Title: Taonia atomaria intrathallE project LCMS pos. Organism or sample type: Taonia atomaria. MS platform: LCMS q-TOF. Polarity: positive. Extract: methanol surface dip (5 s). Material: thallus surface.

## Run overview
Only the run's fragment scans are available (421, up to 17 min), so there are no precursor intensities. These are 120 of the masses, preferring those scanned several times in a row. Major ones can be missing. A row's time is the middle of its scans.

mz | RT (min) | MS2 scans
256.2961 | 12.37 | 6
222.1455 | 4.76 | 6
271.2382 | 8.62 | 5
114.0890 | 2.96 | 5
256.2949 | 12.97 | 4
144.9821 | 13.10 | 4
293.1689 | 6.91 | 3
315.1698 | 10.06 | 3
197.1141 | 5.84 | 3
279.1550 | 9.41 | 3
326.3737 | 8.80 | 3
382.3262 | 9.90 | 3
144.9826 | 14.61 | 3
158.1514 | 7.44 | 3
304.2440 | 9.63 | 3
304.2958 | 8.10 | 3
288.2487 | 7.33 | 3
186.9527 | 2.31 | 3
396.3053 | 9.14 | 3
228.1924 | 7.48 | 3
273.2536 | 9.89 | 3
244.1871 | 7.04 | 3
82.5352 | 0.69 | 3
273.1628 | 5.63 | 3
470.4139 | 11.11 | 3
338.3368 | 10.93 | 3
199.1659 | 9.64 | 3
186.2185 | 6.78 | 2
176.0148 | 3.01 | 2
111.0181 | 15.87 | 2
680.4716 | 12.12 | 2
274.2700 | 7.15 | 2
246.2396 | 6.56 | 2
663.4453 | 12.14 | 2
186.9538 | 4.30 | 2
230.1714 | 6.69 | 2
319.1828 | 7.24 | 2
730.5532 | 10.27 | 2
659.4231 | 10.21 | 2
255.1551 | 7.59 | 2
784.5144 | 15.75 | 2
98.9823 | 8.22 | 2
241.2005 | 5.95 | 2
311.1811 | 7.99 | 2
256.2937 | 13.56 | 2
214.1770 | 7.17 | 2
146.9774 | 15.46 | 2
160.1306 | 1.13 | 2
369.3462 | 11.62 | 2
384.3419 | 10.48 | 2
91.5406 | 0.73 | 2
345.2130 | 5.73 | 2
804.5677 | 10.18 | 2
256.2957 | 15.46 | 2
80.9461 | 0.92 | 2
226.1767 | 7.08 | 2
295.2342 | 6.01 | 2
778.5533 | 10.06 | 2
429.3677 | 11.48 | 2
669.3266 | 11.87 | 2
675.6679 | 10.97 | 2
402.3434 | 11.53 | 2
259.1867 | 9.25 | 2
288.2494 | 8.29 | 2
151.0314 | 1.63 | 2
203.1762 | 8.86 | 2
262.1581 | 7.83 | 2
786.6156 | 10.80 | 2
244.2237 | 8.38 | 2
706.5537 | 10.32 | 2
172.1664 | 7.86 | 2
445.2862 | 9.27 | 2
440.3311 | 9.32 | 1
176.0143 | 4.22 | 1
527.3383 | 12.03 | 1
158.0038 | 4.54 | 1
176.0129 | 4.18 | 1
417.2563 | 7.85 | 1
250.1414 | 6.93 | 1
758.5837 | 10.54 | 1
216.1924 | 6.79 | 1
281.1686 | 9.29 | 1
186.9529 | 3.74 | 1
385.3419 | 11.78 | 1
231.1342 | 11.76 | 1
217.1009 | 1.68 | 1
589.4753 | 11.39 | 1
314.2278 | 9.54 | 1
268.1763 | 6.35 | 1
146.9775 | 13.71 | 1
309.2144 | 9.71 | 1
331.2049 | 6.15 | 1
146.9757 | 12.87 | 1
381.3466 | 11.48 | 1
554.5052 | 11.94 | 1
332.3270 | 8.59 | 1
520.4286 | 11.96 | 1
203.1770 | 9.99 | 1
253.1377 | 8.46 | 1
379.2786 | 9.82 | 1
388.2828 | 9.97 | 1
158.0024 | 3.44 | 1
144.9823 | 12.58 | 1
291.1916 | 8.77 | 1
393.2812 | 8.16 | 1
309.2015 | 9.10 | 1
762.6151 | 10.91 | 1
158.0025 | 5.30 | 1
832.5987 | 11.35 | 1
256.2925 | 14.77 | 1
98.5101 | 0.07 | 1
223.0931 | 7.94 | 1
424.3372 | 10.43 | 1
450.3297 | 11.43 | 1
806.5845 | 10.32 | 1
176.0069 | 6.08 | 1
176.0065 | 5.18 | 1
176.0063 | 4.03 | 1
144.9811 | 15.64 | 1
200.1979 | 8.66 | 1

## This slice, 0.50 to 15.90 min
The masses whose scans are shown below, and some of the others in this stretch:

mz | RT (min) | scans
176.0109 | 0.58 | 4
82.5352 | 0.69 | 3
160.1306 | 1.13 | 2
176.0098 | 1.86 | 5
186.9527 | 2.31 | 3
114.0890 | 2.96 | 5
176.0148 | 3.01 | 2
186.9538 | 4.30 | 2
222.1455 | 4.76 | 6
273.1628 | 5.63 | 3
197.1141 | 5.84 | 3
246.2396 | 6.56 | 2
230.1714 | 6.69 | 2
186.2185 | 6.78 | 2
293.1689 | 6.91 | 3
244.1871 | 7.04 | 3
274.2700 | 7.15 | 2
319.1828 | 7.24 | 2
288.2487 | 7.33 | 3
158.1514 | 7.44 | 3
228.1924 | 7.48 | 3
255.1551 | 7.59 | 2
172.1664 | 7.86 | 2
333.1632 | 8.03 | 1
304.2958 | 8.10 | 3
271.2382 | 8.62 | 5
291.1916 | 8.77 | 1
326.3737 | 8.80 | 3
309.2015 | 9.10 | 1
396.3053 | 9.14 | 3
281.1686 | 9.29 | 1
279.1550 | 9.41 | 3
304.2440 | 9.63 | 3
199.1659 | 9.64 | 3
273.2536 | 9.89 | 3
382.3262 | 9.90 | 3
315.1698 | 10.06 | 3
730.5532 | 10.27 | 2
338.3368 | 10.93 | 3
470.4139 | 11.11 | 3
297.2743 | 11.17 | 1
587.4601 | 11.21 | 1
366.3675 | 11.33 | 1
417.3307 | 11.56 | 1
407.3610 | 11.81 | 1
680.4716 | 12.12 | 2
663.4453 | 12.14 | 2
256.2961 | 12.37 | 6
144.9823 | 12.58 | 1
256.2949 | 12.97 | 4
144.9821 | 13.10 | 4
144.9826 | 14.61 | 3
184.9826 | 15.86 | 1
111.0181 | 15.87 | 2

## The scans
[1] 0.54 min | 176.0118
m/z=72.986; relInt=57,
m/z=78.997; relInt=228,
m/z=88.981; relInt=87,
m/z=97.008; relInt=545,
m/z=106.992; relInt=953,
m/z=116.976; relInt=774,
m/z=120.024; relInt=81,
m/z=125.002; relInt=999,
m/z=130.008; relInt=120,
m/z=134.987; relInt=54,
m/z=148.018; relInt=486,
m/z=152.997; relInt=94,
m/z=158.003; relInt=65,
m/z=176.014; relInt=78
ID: Reads as calcium adduct ion (CaC8H8O2+).

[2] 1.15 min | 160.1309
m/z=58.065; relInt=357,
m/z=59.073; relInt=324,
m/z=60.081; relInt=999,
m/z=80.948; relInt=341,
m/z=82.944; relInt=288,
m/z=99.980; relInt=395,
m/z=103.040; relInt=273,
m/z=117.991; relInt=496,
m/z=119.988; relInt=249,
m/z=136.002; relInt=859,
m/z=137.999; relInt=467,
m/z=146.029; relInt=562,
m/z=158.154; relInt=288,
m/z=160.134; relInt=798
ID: Ion formula probably C8H18NO2+. This scan alone may not settle the call. Much of the strong signal is not assigned to this ion.

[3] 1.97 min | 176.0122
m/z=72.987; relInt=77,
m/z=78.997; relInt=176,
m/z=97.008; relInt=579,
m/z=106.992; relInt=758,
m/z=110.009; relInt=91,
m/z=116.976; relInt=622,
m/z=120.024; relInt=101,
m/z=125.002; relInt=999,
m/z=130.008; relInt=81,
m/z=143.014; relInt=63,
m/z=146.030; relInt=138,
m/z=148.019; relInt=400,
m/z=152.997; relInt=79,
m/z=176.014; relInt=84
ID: Reads as calcium adduct ion (CaC8H8O2+).

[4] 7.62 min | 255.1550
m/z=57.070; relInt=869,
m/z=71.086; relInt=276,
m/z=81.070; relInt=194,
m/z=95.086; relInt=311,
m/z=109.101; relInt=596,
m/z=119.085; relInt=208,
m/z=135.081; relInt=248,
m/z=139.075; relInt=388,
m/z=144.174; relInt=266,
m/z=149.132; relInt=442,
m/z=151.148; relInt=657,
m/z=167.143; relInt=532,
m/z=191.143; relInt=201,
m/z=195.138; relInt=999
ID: C14H23O4+; most likely C14H22O4 as [M+H]+. No structure assigned.
Annotated peaks:
195.138 = C12H19O2+ (C2H4O2 lost)
191.143 = C13H19O+ (CH2O2 + H2O lost)
167.143 = C11H19O+ (C3H4O3 lost)
151.148 = C11H19+
149.132 = C11H17+
139.075 = C8H11O2+
135.081 = C9H11O+
119.085 = C9H11+
109.101 = C8H13+
95.086 = C7H11+
81.070 = C6H9+
71.086 = C5H11+
57.070 = C4H9+

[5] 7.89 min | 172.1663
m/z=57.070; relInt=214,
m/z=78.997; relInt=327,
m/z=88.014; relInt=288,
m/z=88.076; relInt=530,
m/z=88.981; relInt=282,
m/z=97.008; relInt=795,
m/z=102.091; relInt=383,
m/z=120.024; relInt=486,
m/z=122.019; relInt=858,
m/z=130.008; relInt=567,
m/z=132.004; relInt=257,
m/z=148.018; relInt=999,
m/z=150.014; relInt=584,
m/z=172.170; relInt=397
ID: C10H22NO+; most likely C10H21NO as [M+H]+. No structure assigned. Much of the strong signal is not assigned to this ion.

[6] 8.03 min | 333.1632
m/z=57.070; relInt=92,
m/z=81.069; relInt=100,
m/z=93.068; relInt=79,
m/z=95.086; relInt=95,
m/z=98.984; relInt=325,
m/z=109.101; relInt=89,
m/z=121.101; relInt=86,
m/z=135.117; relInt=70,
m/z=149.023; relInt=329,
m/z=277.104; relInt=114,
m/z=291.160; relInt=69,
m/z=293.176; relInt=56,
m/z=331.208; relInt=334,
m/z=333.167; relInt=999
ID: Ion formula probably C17H26NaO5+. Another ion of the same compound would help confirm this.
Annotated peaks:
333.167 = precursor
291.160 = C17H23O4+
149.023 = C8H5O3+
135.117 = C10H15+
121.101 = C9H13+
109.101 = C8H13+
95.086 = C7H11+
81.069 = C6H9+
57.070 = C4H9+

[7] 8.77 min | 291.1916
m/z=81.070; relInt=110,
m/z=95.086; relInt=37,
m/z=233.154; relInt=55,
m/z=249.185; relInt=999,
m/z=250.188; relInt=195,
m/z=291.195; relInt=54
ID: Ion formula probably C18H27O3+.
Ranked candidates for C18H26O3 [M+H]+:
Octinoxate, CCCCC(CC)COC(=O)C=Cc1ccc(OC)cc1 (42%)
COc1cc(C)c(OC(C)=O)c2c1C(C)CCC2C(C)C (3%)
something else (55%)
Annotated peaks:
291.195 = precursor
249.185 = C16H25O2+ (C2H2O lost)
233.154 = C15H21O2+ (C3H6O lost)
81.070 = C6H9+

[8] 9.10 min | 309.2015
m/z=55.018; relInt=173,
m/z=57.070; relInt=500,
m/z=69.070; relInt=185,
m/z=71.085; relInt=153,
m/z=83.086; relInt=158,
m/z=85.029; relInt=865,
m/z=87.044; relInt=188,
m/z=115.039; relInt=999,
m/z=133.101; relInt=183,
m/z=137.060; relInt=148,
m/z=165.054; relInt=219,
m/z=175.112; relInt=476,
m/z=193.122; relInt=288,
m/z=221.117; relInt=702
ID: C18H29O4+; most likely C18H28O4 as [M+H]+. No structure assigned.
Annotated peaks:
221.117 = C13H17O3+ (C5H12O lost)
193.122 = C12H17O2+
175.112 = C12H15O+
165.054 = C9H9O3+
137.060 = C8H9O2+
133.101 = C10H13+
115.039 = C5H7O3+
87.044 = C4H7O2+
85.029 = C4H5O2+
83.086 = C6H11+
71.085 = C5H11+
69.070 = C5H9+
57.070 = C4H9+
55.018 = C3H3O+

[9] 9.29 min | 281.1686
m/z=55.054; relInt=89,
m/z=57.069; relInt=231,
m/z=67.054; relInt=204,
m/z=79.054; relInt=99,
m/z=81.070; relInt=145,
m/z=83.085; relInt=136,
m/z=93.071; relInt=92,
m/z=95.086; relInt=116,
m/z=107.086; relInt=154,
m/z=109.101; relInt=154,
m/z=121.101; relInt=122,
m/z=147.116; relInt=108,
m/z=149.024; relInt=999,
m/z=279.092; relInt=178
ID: Ion formula C14H26NaO4+; adduct and structure open. Another ion of the same compound would help confirm this.
Annotated peaks:
147.116 = C11H15+
121.101 = C9H13+
109.101 = C8H13+
107.086 = C8H11+
95.086 = C7H11+
93.071 = C7H9+
83.085 = C6H11+
81.070 = C6H9+
79.054 = C6H7+
67.054 = C5H7+
57.069 = C4H9+
55.054 = C4H7+

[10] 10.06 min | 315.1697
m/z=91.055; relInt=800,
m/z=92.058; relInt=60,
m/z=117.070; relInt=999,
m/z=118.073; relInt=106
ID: Ion formula C23H23O+; adduct and structure open. This scan alone may not settle the call.
Ranked candidates for C23H22O [M+H]+:
1,3,5-triphenylpentan-1-one, O=C(CC(CCc1ccccc1)c1ccccc1)c1ccccc1 (27%)
something else (73%)
Annotated peaks:
117.070 = C9H9+
91.055 = C7H7+

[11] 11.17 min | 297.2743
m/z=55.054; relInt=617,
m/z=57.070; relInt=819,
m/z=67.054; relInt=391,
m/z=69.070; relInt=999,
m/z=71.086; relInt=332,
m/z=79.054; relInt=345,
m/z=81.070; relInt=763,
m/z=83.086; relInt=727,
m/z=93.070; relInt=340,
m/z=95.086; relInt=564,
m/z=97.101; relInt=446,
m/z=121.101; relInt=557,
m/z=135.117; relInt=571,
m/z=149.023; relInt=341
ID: Tentatively the lipid FA 18:1 methyl ester (C19H36O2, [M+H]+).
Annotated peaks:
135.117 = C10H15+
121.101 = C9H13+
97.101 = C7H13+
95.086 = C7H11+
93.070 = C7H9+
83.086 = C6H11+
81.070 = C6H9+
79.054 = C6H7+
71.086 = C5H11+
69.070 = C5H9+
67.054 = C5H7+
57.070 = C4H9+
55.054 = C4H7+

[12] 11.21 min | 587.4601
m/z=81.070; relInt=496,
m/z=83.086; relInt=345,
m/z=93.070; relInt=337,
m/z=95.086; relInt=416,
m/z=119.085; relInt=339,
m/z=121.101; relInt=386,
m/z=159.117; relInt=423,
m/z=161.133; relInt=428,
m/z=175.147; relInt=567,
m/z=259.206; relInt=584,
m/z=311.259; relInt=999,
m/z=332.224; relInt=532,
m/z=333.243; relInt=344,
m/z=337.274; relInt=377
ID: Ion formula probably C37H63O5+.
Annotated peaks:
337.274 = C21H37O3+
333.243 = C21H33O3+
311.259 = C19H35O3+
259.206 = C18H27O+
175.147 = C13H19+
161.133 = C12H17+
159.117 = C12H15+
121.101 = C9H13+
119.085 = C9H11+
95.086 = C7H11+
93.070 = C7H9+
83.086 = C6H11+
81.070 = C6H9+

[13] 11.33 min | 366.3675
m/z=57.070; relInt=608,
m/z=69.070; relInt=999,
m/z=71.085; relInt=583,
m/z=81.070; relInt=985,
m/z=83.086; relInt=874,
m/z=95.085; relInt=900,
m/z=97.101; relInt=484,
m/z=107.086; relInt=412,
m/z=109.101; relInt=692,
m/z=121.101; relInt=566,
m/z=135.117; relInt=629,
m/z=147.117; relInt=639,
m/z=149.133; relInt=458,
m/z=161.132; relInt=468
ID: C24H48NO+; most likely C24H47NO as [M+H]+. No structure assigned. This scan alone may not settle the call.
Annotated peaks:
161.132 = C12H17+
149.133 = C11H17+
147.117 = C11H15+
135.117 = C10H15+
121.101 = C9H13+
109.101 = C8H13+
107.086 = C8H11+
97.101 = C7H13+
95.085 = C7H11+
83.086 = C6H11+
81.070 = C6H9+
71.085 = C5H11+
69.070 = C5H9+
57.070 = C4H9+

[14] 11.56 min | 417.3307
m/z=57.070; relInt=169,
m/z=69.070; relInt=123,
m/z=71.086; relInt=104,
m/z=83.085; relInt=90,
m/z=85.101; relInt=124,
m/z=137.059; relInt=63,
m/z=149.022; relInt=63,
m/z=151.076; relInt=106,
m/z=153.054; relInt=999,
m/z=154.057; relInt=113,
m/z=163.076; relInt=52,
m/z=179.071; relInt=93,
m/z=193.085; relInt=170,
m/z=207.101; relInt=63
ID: Ion formula probably C27H45O3+. This scan alone may not settle the call.
Annotated peaks:
207.101 = C12H15O3+
179.071 = C10H11O3+
163.076 = C10H11O2+
153.054 = C8H9O3+
151.076 = C9H11O2+
137.059 = C8H9O2+
85.101 = C6H13+
83.085 = C6H11+
71.086 = C5H11+
69.070 = C5H9+
57.070 = C4H9+

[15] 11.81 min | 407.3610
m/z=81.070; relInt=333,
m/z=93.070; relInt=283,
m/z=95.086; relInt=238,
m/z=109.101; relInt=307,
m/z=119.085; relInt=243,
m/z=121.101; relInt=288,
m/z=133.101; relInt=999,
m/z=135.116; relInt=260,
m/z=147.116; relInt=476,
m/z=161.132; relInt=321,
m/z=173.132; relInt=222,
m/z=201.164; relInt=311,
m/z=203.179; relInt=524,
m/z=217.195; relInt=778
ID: Ion formula probably C30H47+. This scan alone may not settle the call.
Annotated peaks:
217.195 = C16H25+
203.179 = C15H23+
201.164 = C15H21+
173.132 = C13H17+
161.132 = C12H17+
147.116 = C11H15+
135.116 = C10H15+
133.101 = C10H13+
121.101 = C9H13+
119.085 = C9H11+
109.101 = C8H13+
95.086 = C7H11+
93.070 = C7H9+
81.070 = C6H9+

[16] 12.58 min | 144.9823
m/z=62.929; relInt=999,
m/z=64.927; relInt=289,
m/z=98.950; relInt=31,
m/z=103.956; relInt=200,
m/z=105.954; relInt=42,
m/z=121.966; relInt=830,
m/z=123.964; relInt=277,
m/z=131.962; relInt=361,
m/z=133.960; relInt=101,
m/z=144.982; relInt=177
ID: Reads as inorganic or metal-containing ion.

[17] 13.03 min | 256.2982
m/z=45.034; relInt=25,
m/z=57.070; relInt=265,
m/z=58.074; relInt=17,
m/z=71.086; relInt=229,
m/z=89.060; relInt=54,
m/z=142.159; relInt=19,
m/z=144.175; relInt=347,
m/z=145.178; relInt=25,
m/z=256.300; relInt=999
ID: Ion formula probably C17H38N+.
Annotated peaks:
256.300 = precursor
144.175 = C9H22N+
142.159 = C9H20N+
71.086 = C5H11+
57.070 = C4H9+

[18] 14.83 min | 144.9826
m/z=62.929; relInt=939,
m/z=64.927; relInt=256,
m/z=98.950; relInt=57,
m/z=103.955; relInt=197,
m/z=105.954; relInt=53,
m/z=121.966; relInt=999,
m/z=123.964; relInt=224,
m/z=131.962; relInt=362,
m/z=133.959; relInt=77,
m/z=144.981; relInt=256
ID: Reads as inorganic or metal-containing ion.

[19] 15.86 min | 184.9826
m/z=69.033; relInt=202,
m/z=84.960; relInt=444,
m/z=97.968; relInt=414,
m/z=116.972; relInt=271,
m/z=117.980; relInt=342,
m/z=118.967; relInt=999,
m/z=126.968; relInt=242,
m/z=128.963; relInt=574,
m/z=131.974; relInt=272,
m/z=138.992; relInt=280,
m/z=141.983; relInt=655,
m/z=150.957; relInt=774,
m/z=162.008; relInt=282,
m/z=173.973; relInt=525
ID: Reads as inorganic or metal-containing ion.

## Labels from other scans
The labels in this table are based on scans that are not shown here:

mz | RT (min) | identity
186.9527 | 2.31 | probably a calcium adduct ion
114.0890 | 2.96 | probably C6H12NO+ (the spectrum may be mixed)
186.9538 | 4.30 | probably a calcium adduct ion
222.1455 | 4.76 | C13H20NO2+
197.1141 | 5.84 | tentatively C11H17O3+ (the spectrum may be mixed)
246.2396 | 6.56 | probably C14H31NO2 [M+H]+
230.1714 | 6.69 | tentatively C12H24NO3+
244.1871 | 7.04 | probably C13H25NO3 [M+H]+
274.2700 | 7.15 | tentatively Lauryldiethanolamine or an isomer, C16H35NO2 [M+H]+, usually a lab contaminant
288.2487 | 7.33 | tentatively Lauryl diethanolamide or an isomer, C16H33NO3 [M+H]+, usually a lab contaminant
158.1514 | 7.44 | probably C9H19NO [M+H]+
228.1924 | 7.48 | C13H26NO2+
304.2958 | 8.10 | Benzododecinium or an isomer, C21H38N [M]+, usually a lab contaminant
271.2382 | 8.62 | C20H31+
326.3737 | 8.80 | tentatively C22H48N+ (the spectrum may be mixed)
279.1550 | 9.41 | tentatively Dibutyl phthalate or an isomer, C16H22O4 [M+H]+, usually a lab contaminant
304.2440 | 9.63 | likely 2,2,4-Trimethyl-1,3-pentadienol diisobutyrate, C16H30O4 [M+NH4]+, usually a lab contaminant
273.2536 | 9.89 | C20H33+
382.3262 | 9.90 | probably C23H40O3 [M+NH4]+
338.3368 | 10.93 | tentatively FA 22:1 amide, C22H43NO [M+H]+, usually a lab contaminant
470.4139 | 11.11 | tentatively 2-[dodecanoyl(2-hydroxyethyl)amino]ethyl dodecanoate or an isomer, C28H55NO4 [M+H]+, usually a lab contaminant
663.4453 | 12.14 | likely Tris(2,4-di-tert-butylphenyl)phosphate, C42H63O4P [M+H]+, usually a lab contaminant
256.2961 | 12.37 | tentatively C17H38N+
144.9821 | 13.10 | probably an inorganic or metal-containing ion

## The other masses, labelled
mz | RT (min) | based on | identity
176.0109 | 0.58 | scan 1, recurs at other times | probably a calcium adduct ion (perhaps background, or a peak's tail)
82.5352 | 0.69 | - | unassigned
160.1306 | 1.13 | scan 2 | tentatively C8H18NO2+ (the spectrum may be mixed)
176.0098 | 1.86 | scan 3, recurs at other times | probably a calcium adduct ion (perhaps background, or a peak's tail)
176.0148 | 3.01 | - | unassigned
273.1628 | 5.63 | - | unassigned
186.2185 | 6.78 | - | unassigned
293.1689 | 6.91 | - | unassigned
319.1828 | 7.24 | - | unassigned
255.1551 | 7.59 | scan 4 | probably C14H22O4 [M+H]+
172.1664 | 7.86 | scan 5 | probably C10H21NO [M+H]+ (the spectrum may be mixed)
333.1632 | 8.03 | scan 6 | tentatively C17H26NaO5+
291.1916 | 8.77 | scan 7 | tentatively C18H27O3+
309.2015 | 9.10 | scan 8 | probably C18H28O4 [M+H]+
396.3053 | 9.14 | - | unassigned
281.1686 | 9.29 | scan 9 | probably C14H26NaO4+
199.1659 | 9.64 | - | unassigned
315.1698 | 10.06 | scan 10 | probably C23H23O+
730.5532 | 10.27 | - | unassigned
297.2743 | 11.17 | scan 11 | tentatively FA 18:1 methyl ester, C19H36O2 [M+H]+
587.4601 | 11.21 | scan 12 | tentatively C37H63O5+
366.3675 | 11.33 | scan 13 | probably C24H47NO [M+H]+
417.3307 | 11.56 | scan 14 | tentatively C27H45O3+
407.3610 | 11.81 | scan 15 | tentatively C30H47+
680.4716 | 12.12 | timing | probably [M+NH4]+ of the molecule that gives 663.4453 (likely Tris(2,4-di-tert-butylphenyl)phosphate), usually a lab contaminant
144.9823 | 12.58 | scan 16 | probably an inorganic or metal-containing ion
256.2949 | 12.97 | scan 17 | tentatively C17H38N+
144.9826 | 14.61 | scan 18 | probably an inorganic or metal-containing ion
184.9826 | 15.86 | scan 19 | probably an inorganic or metal-containing ion
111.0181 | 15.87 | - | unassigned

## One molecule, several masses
- At 12.14 min, 2 masses probably come from one molecule, likely Tris(2,4-di-tert-butylphenyl)phosphate (C42H63O4P), usually a lab contaminant: 663.4453 [M+H]+ and 680.4716 [M+NH4]+.